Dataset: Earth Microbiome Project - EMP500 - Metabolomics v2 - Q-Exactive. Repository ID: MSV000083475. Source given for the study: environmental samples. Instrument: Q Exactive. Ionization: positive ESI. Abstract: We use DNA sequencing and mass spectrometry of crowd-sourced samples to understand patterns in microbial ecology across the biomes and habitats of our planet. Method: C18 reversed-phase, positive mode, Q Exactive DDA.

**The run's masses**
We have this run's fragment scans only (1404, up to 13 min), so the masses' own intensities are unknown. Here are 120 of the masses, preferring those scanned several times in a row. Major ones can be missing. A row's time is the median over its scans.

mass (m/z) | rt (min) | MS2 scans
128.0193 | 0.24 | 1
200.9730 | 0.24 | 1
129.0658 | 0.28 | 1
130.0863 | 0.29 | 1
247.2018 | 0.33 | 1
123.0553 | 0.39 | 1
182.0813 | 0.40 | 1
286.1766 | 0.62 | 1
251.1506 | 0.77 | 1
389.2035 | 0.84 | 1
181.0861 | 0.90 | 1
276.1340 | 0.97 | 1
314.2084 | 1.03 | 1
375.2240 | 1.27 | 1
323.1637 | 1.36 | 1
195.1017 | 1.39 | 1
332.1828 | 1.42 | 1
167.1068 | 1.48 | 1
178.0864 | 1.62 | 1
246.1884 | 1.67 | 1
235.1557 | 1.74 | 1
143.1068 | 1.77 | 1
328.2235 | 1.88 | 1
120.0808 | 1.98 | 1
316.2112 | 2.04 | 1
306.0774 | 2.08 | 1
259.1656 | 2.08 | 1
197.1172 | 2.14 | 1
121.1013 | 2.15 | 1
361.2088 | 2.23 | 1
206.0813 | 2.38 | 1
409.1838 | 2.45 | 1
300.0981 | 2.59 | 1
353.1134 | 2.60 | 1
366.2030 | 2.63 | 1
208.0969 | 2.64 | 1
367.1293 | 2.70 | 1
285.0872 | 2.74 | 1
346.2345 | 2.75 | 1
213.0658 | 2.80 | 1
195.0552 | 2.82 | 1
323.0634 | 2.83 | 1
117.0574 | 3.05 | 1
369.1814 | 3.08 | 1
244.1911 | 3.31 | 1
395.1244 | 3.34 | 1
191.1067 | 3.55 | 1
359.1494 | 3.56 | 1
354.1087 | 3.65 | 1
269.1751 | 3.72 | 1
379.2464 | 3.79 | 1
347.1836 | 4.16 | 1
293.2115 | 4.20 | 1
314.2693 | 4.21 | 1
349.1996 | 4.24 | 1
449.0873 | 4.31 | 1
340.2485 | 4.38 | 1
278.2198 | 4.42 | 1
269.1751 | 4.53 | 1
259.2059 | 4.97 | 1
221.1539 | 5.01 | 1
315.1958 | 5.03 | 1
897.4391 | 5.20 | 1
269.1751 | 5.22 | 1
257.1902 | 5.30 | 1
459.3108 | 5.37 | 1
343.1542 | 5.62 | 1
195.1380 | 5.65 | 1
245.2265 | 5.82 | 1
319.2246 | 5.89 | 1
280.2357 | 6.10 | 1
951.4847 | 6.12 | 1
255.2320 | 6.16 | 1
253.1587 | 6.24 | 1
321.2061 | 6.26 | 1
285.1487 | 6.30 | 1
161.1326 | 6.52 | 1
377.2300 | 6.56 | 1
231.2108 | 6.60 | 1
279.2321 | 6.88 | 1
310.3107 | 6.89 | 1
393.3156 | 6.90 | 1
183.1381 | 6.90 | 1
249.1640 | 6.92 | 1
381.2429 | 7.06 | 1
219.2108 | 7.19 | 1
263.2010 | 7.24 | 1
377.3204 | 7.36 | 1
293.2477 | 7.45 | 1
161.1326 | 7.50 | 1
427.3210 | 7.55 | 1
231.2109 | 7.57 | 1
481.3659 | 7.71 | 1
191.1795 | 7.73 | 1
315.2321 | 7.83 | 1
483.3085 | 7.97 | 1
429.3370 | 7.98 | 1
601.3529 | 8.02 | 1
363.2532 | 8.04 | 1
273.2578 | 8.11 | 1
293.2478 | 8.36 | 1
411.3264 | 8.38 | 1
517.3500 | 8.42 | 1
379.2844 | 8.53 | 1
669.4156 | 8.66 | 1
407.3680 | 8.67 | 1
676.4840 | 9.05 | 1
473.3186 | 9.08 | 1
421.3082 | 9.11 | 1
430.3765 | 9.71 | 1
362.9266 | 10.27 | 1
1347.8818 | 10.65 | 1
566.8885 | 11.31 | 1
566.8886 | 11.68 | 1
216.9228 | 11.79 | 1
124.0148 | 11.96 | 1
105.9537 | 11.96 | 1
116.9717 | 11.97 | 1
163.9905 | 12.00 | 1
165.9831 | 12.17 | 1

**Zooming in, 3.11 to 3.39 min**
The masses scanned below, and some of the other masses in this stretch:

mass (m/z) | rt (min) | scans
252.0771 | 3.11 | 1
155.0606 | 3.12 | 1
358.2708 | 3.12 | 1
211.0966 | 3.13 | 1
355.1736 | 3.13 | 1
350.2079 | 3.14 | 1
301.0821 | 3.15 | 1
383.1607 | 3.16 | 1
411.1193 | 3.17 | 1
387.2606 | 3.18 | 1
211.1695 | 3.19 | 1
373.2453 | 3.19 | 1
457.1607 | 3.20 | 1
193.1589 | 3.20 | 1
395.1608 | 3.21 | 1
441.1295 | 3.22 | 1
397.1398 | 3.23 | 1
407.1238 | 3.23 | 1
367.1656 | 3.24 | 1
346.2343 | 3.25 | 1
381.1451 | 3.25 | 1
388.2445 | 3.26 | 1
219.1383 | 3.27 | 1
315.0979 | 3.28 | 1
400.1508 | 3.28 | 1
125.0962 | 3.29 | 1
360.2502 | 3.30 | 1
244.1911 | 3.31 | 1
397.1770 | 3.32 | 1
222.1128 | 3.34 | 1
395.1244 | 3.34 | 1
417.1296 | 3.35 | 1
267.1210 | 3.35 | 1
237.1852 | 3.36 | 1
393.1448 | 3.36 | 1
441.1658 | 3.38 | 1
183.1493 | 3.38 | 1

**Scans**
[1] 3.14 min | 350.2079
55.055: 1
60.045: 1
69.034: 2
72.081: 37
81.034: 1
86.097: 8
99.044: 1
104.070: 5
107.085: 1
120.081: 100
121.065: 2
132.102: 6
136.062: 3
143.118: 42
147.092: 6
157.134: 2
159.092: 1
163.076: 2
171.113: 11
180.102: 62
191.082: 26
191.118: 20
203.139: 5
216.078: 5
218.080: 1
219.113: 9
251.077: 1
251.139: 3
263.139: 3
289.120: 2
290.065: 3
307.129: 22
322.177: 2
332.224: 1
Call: C18H28N3O4+; most likely C18H27N3O4 as [M+H]+. No structure assigned. Likely class: Polypeptides.
Assigned peaks: m/z 219.113 C12H15N2O2+; m/z 203.139 C9H19N2O3+; m/z 191.118 C11H15N2O+; m/z 191.082 C10H11N2O2+; m/z 180.102 C10H14NO2+; m/z 171.113 C8H15N2O2+; m/z 147.092 C9H11N2+; m/z 143.118 C7H15N2O+; m/z 132.102 C6H14NO2+; m/z 120.081 C8H10N+; m/z 104.070 C4H10NO2+; m/z 86.097 C5H12N+; m/z 72.081 C4H10N+

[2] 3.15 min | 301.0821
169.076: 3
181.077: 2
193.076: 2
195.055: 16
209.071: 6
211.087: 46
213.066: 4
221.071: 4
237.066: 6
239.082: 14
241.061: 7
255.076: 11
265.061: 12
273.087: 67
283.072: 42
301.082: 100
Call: C15H13N2O5+; most likely C15H12N2O5 as [M+H]+. No structure assigned.
Possible structures for C15H12N2O5 [M+H]+ (probability): O=C(O)CC(O)c1nc(C(=O)O)cc2c1[nH]c1ccccc12 (in silico) 0.19; O=C(O)c1cc2c([nH]c3ccccc32)c(CC(O)C(=O)O)n1 (in silico) 0.03; other 0.78
Assigned peaks: m/z 301.082 C15H13N2O5+ precursor; m/z 283.072 C15H11N2O4+ (loss of H2O); m/z 273.087 C14H13N2O4+ (loss of CO); m/z 265.061 C15H9N2O3+ (loss of 2 H2O); m/z 255.076 C14H11N2O3+ (loss of CH2O2); m/z 241.061 C13H9N2O3+ (loss of C2H4O2); m/z 239.082 C14H11N2O2+ (loss of CH2O3); m/z 237.066 C14H9N2O2+ (loss of CH2O2 + H2O); m/z 221.071 C14H9N2O+ (loss of CH4O4); m/z 213.066 C12H9N2O2+ (loss of C3H4O3); m/z 211.087 C13H11N2O+ (loss of C2H2O4); m/z 209.071 C13H9N2O+ (loss of C2H4O4); m/z 195.055 C12H7N2O+; m/z 169.076 C11H9N2+

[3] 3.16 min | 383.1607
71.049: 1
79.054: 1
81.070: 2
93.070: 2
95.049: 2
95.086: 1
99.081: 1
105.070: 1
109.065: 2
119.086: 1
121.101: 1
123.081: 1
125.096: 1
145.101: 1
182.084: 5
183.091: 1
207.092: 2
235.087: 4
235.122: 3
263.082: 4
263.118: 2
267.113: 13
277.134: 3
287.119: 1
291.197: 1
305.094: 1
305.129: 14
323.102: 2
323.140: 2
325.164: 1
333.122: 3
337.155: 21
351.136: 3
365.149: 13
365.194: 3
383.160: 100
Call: The ion is C21H23N2O5+.
Assigned peaks: m/z 383.160 C21H23N2O5+ precursor; m/z 337.155 C20H21N2O3+ (loss of CH2O2); m/z 323.140 C19H19N2O3+ (loss of C2H4O2); m/z 305.129 C19H17N2O2+ (loss of C2H6O3); m/z 277.134 C18H17N2O+; m/z 267.113 C16H15N2O2+; m/z 263.118 C17H15N2O+; m/z 263.082 C16H11N2O2+; m/z 235.087 C15H11N2O+; m/z 207.092 C14H11N2+; m/z 183.091 C12H11N2+; m/z 182.084 C12H10N2+•; m/z 145.101 C11H13+; m/z 125.096 C8H13O+; m/z 123.081 C8H11O+; m/z 119.086 C9H11+; m/z 109.065 C7H9O+; m/z 105.070 C8H9+; m/z 99.081 C6H11O+; m/z 95.086 C7H11+; m/z 95.049 C6H7O+; m/z 93.070 C7H9+; m/z 81.070 C6H9+; m/z 79.054 C6H7+; m/z 71.049 C4H7O+

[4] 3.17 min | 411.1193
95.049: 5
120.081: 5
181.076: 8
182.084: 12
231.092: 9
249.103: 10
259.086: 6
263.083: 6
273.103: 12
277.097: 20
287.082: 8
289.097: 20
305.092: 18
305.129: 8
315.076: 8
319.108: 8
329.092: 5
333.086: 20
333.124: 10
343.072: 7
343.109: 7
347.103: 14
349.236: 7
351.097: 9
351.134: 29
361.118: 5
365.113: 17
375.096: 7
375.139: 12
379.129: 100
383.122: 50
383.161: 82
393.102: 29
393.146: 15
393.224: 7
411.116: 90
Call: Ion formula probably C21H19N2O7+.

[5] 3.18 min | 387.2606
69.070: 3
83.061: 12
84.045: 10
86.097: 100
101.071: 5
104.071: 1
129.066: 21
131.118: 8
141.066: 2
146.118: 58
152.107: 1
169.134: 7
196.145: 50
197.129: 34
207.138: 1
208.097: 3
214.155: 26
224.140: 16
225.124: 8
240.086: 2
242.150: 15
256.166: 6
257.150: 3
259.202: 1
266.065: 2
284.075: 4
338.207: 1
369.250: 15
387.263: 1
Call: C18H35N4O5+; most likely C18H34N4O5 as [M+H]+. No structure assigned.
Assigned peaks: m/z 387.263 C18H35N4O5+ precursor; m/z 369.250 C18H33N4O4+ (loss of H2O); m/z 256.166 C12H22N3O3+; m/z 242.150 C11H20N3O3+; m/z 225.124 C11H17N2O3+; m/z 224.140 C11H18N3O2+; m/z 214.155 C10H20N3O2+; m/z 197.129 C10H17N2O2+; m/z 196.145 C10H18N3O+; m/z 169.134 C9H17N2O+; m/z 146.118 C7H16NO2+; m/z 131.118 C6H15N2O+; m/z 129.066 C5H9N2O2+; m/z 101.071 C4H9N2O+; m/z 86.097 C5H12N+; m/z 84.045 C4H6NO+; m/z 83.061 C4H7N2+

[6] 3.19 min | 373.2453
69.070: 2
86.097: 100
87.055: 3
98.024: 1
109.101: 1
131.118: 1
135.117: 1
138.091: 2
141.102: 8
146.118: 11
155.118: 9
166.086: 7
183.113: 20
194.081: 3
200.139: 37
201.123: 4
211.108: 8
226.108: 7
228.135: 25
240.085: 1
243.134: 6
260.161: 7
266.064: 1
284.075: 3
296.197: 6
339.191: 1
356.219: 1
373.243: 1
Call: C17H33N4O5+; most likely C17H32N4O5 as [M+H]+. No structure assigned.
Assigned peaks: m/z 373.243 C17H33N4O5+ precursor; m/z 296.197 C15H26N3O3+ (loss of C2H7NO2); m/z 260.161 C11H22N3O4+; m/z 243.134 C11H19N2O4+; m/z 228.135 C10H18N3O3+; m/z 226.108 C11H16NO4+; m/z 211.108 C10H15N2O3+; m/z 200.139 C9H18N3O2+; m/z 183.113 C9H15N2O2+; m/z 166.086 C9H12NO2+; m/z 155.118 C8H15N2O+; m/z 146.118 C7H16NO2+; m/z 141.102 C7H13N2O+; m/z 86.097 C5H12N+

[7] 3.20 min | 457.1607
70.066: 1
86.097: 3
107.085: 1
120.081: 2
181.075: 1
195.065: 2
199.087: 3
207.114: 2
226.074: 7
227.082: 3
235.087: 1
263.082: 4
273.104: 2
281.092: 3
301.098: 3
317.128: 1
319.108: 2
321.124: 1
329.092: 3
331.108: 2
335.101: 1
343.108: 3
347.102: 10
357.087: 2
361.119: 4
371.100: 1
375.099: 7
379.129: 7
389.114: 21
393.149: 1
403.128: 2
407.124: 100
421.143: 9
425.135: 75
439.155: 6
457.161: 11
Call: C23H25N2O8+; most likely C23H24N2O8 as [M+H]+. No structure assigned.
Assigned peaks: m/z 457.161 C23H25N2O8+ precursor; m/z 425.135 C22H21N2O7+ (loss of CH4O); m/z 407.124 C22H19N2O6+; m/z 389.114 C22H17N2O5+; m/z 379.129 C21H19N2O5+ (loss of C2H6O3); m/z 375.099 C21H15N2O5+; m/z 347.102 C20H15N2O4+

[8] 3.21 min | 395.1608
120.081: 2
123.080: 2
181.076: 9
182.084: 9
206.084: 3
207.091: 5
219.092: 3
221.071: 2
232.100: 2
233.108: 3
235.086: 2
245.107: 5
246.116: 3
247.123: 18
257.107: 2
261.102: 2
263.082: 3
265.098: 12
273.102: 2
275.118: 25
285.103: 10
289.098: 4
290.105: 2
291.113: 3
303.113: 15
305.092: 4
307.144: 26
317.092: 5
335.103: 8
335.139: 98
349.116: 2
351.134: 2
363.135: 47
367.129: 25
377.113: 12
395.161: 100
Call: C22H23N2O5+; most likely C22H22N2O5 as [M+H]+. No structure assigned.
Possible structures for C22H22N2O5 [M+H]+ (probability): COC(=O)C1=COC(C)C(COC(C)=O)C1c1nccc2c1[nH]c1ccccc12 (in silico) 0.14; COC(=O)C1=COCC(CCOC(C)=O)C1c1nccc2c1[nH]c1ccccc12 (in silico) 0.04; CC=C1C2CC3C4=Nc5ccccc5C4(C2C(=O)OC)C2C(OC(C)=O)ON3C12 0.04; other 0.78
Assigned peaks: m/z 395.161 C22H23N2O5+ precursor; m/z 367.129 C20H19N2O5+ (loss of C2H4); m/z 363.135 C21H19N2O4+ (loss of CH4O); m/z 335.139 C20H19N2O3+ (loss of C2H4O2); m/z 335.103 C19H15N2O4+ (loss of C3H8O); m/z 317.092 C19H13N2O3+; m/z 307.144 C19H19N2O2+ (loss of C3H4O3); m/z 303.113 C19H15N2O2+ (loss of C3H8O3); m/z 285.103 C19H13N2O+; m/z 275.118 C18H15N2O+; m/z 265.098 C16H13N2O2+; m/z 247.123 C17H15N2+; m/z 245.107 C17H13N2+; m/z 207.091 C14H11N2+; m/z 181.076 C12H9N2+

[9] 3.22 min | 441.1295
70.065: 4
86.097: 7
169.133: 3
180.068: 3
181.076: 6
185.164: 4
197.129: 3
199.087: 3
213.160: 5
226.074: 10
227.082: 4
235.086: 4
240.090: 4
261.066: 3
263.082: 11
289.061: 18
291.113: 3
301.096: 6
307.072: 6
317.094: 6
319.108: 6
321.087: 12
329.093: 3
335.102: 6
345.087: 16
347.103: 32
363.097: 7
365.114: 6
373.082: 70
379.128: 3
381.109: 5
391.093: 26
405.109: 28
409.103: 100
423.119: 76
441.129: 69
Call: C22H21N2O8+; most likely C22H20N2O8 as [M+H]+. No structure assigned.
Assigned peaks: m/z 441.129 C22H21N2O8+ precursor; m/z 423.119 C22H19N2O7+ (loss of H2O); m/z 409.103 C21H17N2O7+ (loss of CH4O); m/z 405.109 C22H17N2O6+ (loss of 2 H2O); m/z 391.093 C21H15N2O6+; m/z 381.109 C20H17N2O6+ (loss of C2H4O2); m/z 373.082 C21H13N2O5+; m/z 365.114 C20H17N2O5+ (loss of C2H4O3); m/z 363.097 C20H15N2O5+ (loss of C2H6O3); m/z 347.103 C20H15N2O4+ (loss of C2H6O4); m/z 345.087 C20H13N2O4+; m/z 335.102 C19H15N2O4+; m/z 321.087 C18H13N2O4+; m/z 319.108 C19H15N2O3+; m/z 307.072 C17H11N2O4+; m/z 301.096 C19H13N2O2+; m/z 289.061 C17H9N2O3+; m/z 263.082 C16H11N2O2+; m/z 235.086 C15H11N2O+; m/z 227.082 C13H11N2O2+; m/z 181.076 C12H9N2+; m/z 86.097 C5H12N+; m/z 70.065 C4H8N+

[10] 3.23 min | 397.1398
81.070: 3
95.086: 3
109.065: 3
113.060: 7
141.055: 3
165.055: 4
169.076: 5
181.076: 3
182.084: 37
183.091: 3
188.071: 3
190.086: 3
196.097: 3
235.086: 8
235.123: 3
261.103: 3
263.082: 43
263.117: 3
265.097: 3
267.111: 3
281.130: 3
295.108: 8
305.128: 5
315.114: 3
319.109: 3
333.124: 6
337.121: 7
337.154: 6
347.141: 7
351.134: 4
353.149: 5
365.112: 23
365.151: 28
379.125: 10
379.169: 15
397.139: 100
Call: C21H21N2O6+; most likely C21H20N2O6 as [M+H]+. No structure assigned.
Possible structures for C21H20N2O6 [M+H]+ (probability): COC(=O)C1=COC(C(=O)O)C(CO)C1Cc1nccc2c1[nH]c1ccccc12 (in silico) 0.13; COC(=O)C1=COC(C)C(C(=O)O)C1C(O)c1nccc2c1[nH]c1ccccc12 (in silico) 0.03; other 0.84
Assigned peaks: m/z 397.139 C21H21N2O6+ precursor; m/z 353.149 C20H21N2O4+ (loss of CO2); m/z 351.134 C20H19N2O4+ (loss of CH2O2); m/z 333.124 C20H17N2O3+ (loss of CH2O2 + H2O); m/z 319.109 C19H15N2O3+ (loss of C2H6O3); m/z 315.114 C20H15N2O2+; m/z 305.128 C19H17N2O2+ (loss of C2H4O4); m/z 295.108 C17H15N2O3+; m/z 265.097 C16H13N2O2+; m/z 263.082 C16H11N2O2+; m/z 235.123 C16H15N2+; m/z 235.086 C15H11N2O+; m/z 196.097 C10H14NO3+; m/z 190.086 C11H12NO2+; m/z 188.071 C11H10NO2+; m/z 183.091 C12H11N2+; m/z 182.084 C12H10N2+•; m/z 181.076 C12H9N2+; m/z 169.076 C11H9N2+; m/z 165.055 C9H9O3+; m/z 141.055 C7H9O3+; m/z 113.060 C6H9O2+; m/z 109.065 C7H9O+; m/z 95.086 C7H11+; m/z 81.070 C6H9+

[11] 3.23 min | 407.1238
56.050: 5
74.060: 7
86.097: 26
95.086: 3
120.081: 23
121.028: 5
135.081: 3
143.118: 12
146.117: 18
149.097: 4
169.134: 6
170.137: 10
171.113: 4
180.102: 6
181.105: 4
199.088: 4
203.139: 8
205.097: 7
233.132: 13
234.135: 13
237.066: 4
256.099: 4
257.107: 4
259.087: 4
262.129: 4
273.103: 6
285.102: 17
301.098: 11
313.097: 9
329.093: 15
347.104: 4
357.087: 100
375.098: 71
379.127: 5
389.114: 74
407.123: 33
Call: C22H19N2O6+; most likely C22H18N2O6 as [M+H]+. No structure assigned.
Assigned peaks: m/z 407.123 C22H19N2O6+ precursor; m/z 389.114 C22H17N2O5+ (loss of H2O); m/z 375.098 C21H15N2O5+ (loss of CH4O); m/z 357.087 C21H13N2O4+; m/z 347.104 C20H15N2O4+ (loss of C2H4O2); m/z 329.093 C20H13N2O3+ (loss of C2H6O3); m/z 313.097 C20H13N2O2+ (loss of C2H6O4); m/z 301.098 C19H13N2O2+; m/z 285.102 C19H13N2O+; m/z 273.103 C18H13N2O+; m/z 233.132 C18H17+; m/z 205.097 C11H13N2O2+; m/z 121.028 C7H5O2+; m/z 120.081 C8H10N+; m/z 74.060 C3H8NO+; m/z 56.050 C3H6N+

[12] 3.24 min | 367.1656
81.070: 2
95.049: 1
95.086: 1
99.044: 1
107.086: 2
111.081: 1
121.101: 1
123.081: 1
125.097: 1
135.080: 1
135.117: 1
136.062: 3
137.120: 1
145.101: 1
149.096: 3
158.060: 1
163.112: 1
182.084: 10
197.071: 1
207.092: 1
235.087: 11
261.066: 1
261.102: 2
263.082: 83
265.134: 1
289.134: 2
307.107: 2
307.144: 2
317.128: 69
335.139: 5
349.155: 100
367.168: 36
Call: The ion is C21H23N2O4+.
Assigned peaks: m/z 367.168 C21H23N2O4+ precursor; m/z 349.155 C21H21N2O3+ (loss of H2O); m/z 335.139 C20H19N2O3+ (loss of CH4O); m/z 317.128 C20H17N2O2+; m/z 263.082 C16H11N2O2+; m/z 235.087 C15H11N2O+; m/z 182.084 C12H10N2+•

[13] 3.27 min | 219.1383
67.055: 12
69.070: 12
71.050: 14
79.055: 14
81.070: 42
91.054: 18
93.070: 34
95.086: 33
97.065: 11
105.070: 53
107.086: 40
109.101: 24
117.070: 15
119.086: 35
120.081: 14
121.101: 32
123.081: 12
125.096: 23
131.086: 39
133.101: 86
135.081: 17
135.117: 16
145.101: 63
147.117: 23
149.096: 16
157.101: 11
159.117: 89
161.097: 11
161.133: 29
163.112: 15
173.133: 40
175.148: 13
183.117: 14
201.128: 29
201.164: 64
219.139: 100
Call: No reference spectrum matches. No confident formula. Losses from the precursor: H2O to 201.128, 2 H2O to 183.117, CH2O2 to 173.133, C2H4O2 to 159.117. Small ions: 173.133 C13H17+, 163.112 C11H15O+, 161.133 C12H17+, 159.117 C12H15+, 157.101 C12H13+, 149.096 C10H13O+, 147.117 C11H15+, 145.101 C11H13+, 135.117 C10H15+, 135.081 C9H11O+, 131.086 C10H11+, 125.096 C8H13O+, 123.081 C8H11O+, 119.086 C9H11+, 117.070 C9H9+, 109.101 C8H13+, 107.086 C8H11+, 105.070 C8H9+, 97.065 C6H9O+, 95.086 C7H11+, 93.070 C7H9+, 91.054 C7H7+, 81.070 C6H9+, 79.055 C6H7+, 71.050 C4H7O+, 69.070 C5H9+, 67.055 C5H7+. Possible markers: 91.054 (benzyl or tropylium).

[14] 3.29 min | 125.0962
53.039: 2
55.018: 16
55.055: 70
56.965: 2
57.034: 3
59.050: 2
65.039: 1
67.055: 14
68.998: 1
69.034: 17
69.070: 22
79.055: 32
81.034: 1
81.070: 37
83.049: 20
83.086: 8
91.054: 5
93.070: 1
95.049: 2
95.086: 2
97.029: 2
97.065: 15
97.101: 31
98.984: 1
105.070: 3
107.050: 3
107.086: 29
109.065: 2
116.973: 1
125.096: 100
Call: C8H13O+; most likely C8H12O as [M+H]+. No structure assigned.
Assigned peaks: m/z 125.096 C8H13O+ precursor; m/z 107.086 C8H11+ (loss of H2O); m/z 97.101 C7H13+ (loss of CO); m/z 97.065 C6H9O+ (loss of C2H4); m/z 91.054 C7H7+; m/z 83.086 C6H11+ (loss of C2H2O); m/z 83.049 C5H7O+ (loss of C3H6); m/z 81.070 C6H9+ (loss of C2H4O); m/z 79.055 C6H7+ (loss of C2H6O); m/z 69.070 C5H9+ (loss of C3H4O); m/z 69.034 C4H5O+ (loss of C4H8); m/z 67.055 C5H7+ (loss of C3H6O); m/z 57.034 C3H5O+ (loss of C5H8); m/z 55.055 C4H7+ (loss of C4H6O); m/z 55.018 C3H3O+ (loss of C5H10)

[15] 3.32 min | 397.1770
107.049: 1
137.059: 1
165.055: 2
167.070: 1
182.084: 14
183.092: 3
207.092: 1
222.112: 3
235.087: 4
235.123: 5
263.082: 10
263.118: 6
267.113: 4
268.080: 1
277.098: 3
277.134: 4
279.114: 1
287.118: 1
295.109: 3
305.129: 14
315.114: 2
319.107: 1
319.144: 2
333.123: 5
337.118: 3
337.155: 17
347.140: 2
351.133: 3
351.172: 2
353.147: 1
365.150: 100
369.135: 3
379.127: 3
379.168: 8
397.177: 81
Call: Ion formula probably C22H25N2O5+.
Assigned peaks: m/z 397.177 C22H25N2O5+ precursor; m/z 365.150 C21H21N2O4+ (loss of CH4O); m/z 337.155 C20H21N2O3+ (loss of C2H4O2); m/z 333.123 C20H17N2O3+; m/z 305.129 C19H17N2O2+ (loss of C3H8O3); m/z 267.113 C16H15N2O2+; m/z 263.118 C17H15N2O+; m/z 263.082 C16H11N2O2+; m/z 235.123 C16H15N2+; m/z 182.084 C12H10N2+•

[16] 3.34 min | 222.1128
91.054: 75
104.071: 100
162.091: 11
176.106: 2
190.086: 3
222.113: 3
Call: [M+H]+ of C12H15NO3, probably ethyl 2-[(2-phenylacetyl)amino]acetate, CCOC(=O)CNC(=O)Cc1ccccc1.
Possible structures for C12H15NO3 [M+H]+ (probability): ethyl 2-[(2-phenylacetyl)amino]acetate, CCOC(=O)CNC(=O)Cc1ccccc1 0.72; other 0.28
Assigned peaks: m/z 222.113 C12H16NO3+ precursor; m/z 162.091 C10H12NO+ (loss of C2H4O2); m/z 104.071 C4H10NO2+ (piece *NCC(=O)OCC); m/z 91.054 C7H7+ benzyl/tropylium

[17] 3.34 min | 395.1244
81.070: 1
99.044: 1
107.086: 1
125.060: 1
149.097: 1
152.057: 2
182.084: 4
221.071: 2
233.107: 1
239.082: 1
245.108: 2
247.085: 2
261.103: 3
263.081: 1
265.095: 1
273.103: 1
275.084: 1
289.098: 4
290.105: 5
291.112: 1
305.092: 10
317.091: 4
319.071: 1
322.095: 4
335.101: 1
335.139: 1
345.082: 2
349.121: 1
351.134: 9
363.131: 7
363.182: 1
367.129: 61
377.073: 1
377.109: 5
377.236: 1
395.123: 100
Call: Ion formula probably C21H19N2O6+.
Assigned peaks: m/z 395.123 C21H19N2O6+ precursor; m/z 367.129 C20H19N2O5+ (loss of CO); m/z 351.134 C20H19N2O4+ (loss of CO2); m/z 317.091 C19H13N2O3+ (loss of C2H6O3); m/z 305.092 C18H13N2O3+ (loss of C3H6O3); m/z 289.098 C18H13N2O2+; m/z 261.103 C17H13N2O+

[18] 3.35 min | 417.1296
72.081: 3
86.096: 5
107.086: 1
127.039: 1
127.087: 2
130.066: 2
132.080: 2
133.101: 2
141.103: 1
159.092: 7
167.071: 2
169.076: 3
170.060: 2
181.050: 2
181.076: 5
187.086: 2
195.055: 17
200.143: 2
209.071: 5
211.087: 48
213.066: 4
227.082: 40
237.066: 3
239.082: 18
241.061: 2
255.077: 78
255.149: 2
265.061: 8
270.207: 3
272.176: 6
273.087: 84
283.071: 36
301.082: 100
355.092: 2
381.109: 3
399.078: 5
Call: C20H21N2O8+; most likely C20H20N2O8 as [M+H]+. No structure assigned.
Assigned peaks: m/z 301.082 C15H13N2O5+; m/z 283.071 C15H11N2O4+; m/z 273.087 C14H13N2O4+; m/z 265.061 C15H9N2O3+; m/z 255.077 C14H11N2O3+; m/z 239.082 C14H11N2O2+; m/z 227.082 C13H11N2O2+; m/z 213.066 C12H9N2O2+; m/z 211.087 C13H11N2O+; m/z 209.071 C13H9N2O+; m/z 195.055 C12H7N2O+; m/z 181.076 C12H9N2+; m/z 159.092 C10H11N2+; m/z 86.096 C5H12N+

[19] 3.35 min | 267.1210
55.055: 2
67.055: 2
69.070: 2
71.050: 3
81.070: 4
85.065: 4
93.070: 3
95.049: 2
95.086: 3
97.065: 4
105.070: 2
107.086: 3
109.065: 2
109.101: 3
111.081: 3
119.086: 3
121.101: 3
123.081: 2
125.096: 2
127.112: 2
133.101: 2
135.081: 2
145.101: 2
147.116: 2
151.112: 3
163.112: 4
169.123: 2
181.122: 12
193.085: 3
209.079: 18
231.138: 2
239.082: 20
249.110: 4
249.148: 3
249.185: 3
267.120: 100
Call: Ion formula probably C12H20NaO5+. This scan alone may not settle the call.
Assigned peaks: m/z 267.120 C12H20NaO5+ precursor; m/z 249.110 C12H18NaO4+ (loss of H2O); m/z 209.079 C9H14NaO4+ (loss of C3H6O); m/z 181.122 C11H17O2+ (loss of CH3NaO3); m/z 169.123 C10H17O2+ (loss of C2H3NaO3); m/z 163.112 C11H15O+; m/z 151.112 C10H15O+; m/z 147.116 C11H15+; m/z 145.101 C11H13+; m/z 135.081 C9H11O+; m/z 127.112 C8H15O+; m/z 125.096 C8H13O+; m/z 123.081 C8H11O+; m/z 119.086 C9H11+; m/z 111.081 C7H11O+; m/z 109.101 C8H13+; m/z 109.065 C7H9O+; m/z 107.086 C8H11+; m/z 105.070 C8H9+; m/z 97.065 C6H9O+; m/z 95.086 C7H11+; m/z 95.049 C6H7O+; m/z 93.070 C7H9+; m/z 85.065 C5H9O+; m/z 81.070 C6H9+; m/z 71.050 C4H7O+; m/z 69.070 C5H9+; m/z 67.055 C5H7+; m/z 55.055 C4H7+

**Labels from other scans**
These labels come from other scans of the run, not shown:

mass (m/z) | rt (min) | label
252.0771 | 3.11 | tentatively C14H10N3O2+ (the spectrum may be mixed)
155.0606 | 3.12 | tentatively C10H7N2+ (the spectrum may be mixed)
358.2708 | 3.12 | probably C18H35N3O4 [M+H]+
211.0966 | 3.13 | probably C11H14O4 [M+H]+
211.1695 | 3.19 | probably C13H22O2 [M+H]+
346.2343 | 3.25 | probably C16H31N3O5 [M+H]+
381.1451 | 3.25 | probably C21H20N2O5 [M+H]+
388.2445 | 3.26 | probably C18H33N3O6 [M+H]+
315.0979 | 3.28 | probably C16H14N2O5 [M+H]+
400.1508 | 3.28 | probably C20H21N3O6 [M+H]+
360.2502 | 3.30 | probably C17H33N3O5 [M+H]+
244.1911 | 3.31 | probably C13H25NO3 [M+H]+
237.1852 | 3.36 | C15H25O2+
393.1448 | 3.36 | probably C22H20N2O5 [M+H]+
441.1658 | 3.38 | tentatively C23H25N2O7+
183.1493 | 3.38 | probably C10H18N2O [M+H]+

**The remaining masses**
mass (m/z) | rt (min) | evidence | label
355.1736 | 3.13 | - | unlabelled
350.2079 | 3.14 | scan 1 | probably C18H27N3O4 [M+H]+
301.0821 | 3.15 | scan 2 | probably C15H12N2O5 [M+H]+
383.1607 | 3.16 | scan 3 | C21H23N2O5+
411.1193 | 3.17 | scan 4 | tentatively C21H19N2O7+
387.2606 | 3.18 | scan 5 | probably C18H34N4O5 [M+H]+
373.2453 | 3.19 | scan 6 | probably C17H32N4O5 [M+H]+
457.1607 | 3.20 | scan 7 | probably C23H24N2O8 [M+H]+
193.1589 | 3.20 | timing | probably [M+H-H2O]+ of the molecule that gives 211.1695 (C13H22O2)
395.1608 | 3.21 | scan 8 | probably C22H22N2O5 [M+H]+
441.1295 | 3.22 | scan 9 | probably C22H20N2O8 [M+H]+
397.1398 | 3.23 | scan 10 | probably C21H20N2O6 [M+H]+
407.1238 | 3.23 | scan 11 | probably C22H18N2O6 [M+H]+
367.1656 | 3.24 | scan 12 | C21H23N2O4+
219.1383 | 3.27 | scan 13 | unlabelled
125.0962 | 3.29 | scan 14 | probably C8H12O [M+H]+
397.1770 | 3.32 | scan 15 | tentatively C22H25N2O5+
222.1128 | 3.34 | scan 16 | likely ethyl 2-[(2-phenylacetyl)amino]acetate, C12H15NO3 [M+H]+
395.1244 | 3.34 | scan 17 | tentatively C21H19N2O6+
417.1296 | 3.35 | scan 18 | probably C20H20N2O8 [M+H]+
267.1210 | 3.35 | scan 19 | tentatively C12H20NaO5+

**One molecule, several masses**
- At 3.19 min, 2 masses probably come from one molecule, C13H22O2: 211.1695 [M+H]+ and 193.1589 [M+H-H2O]+.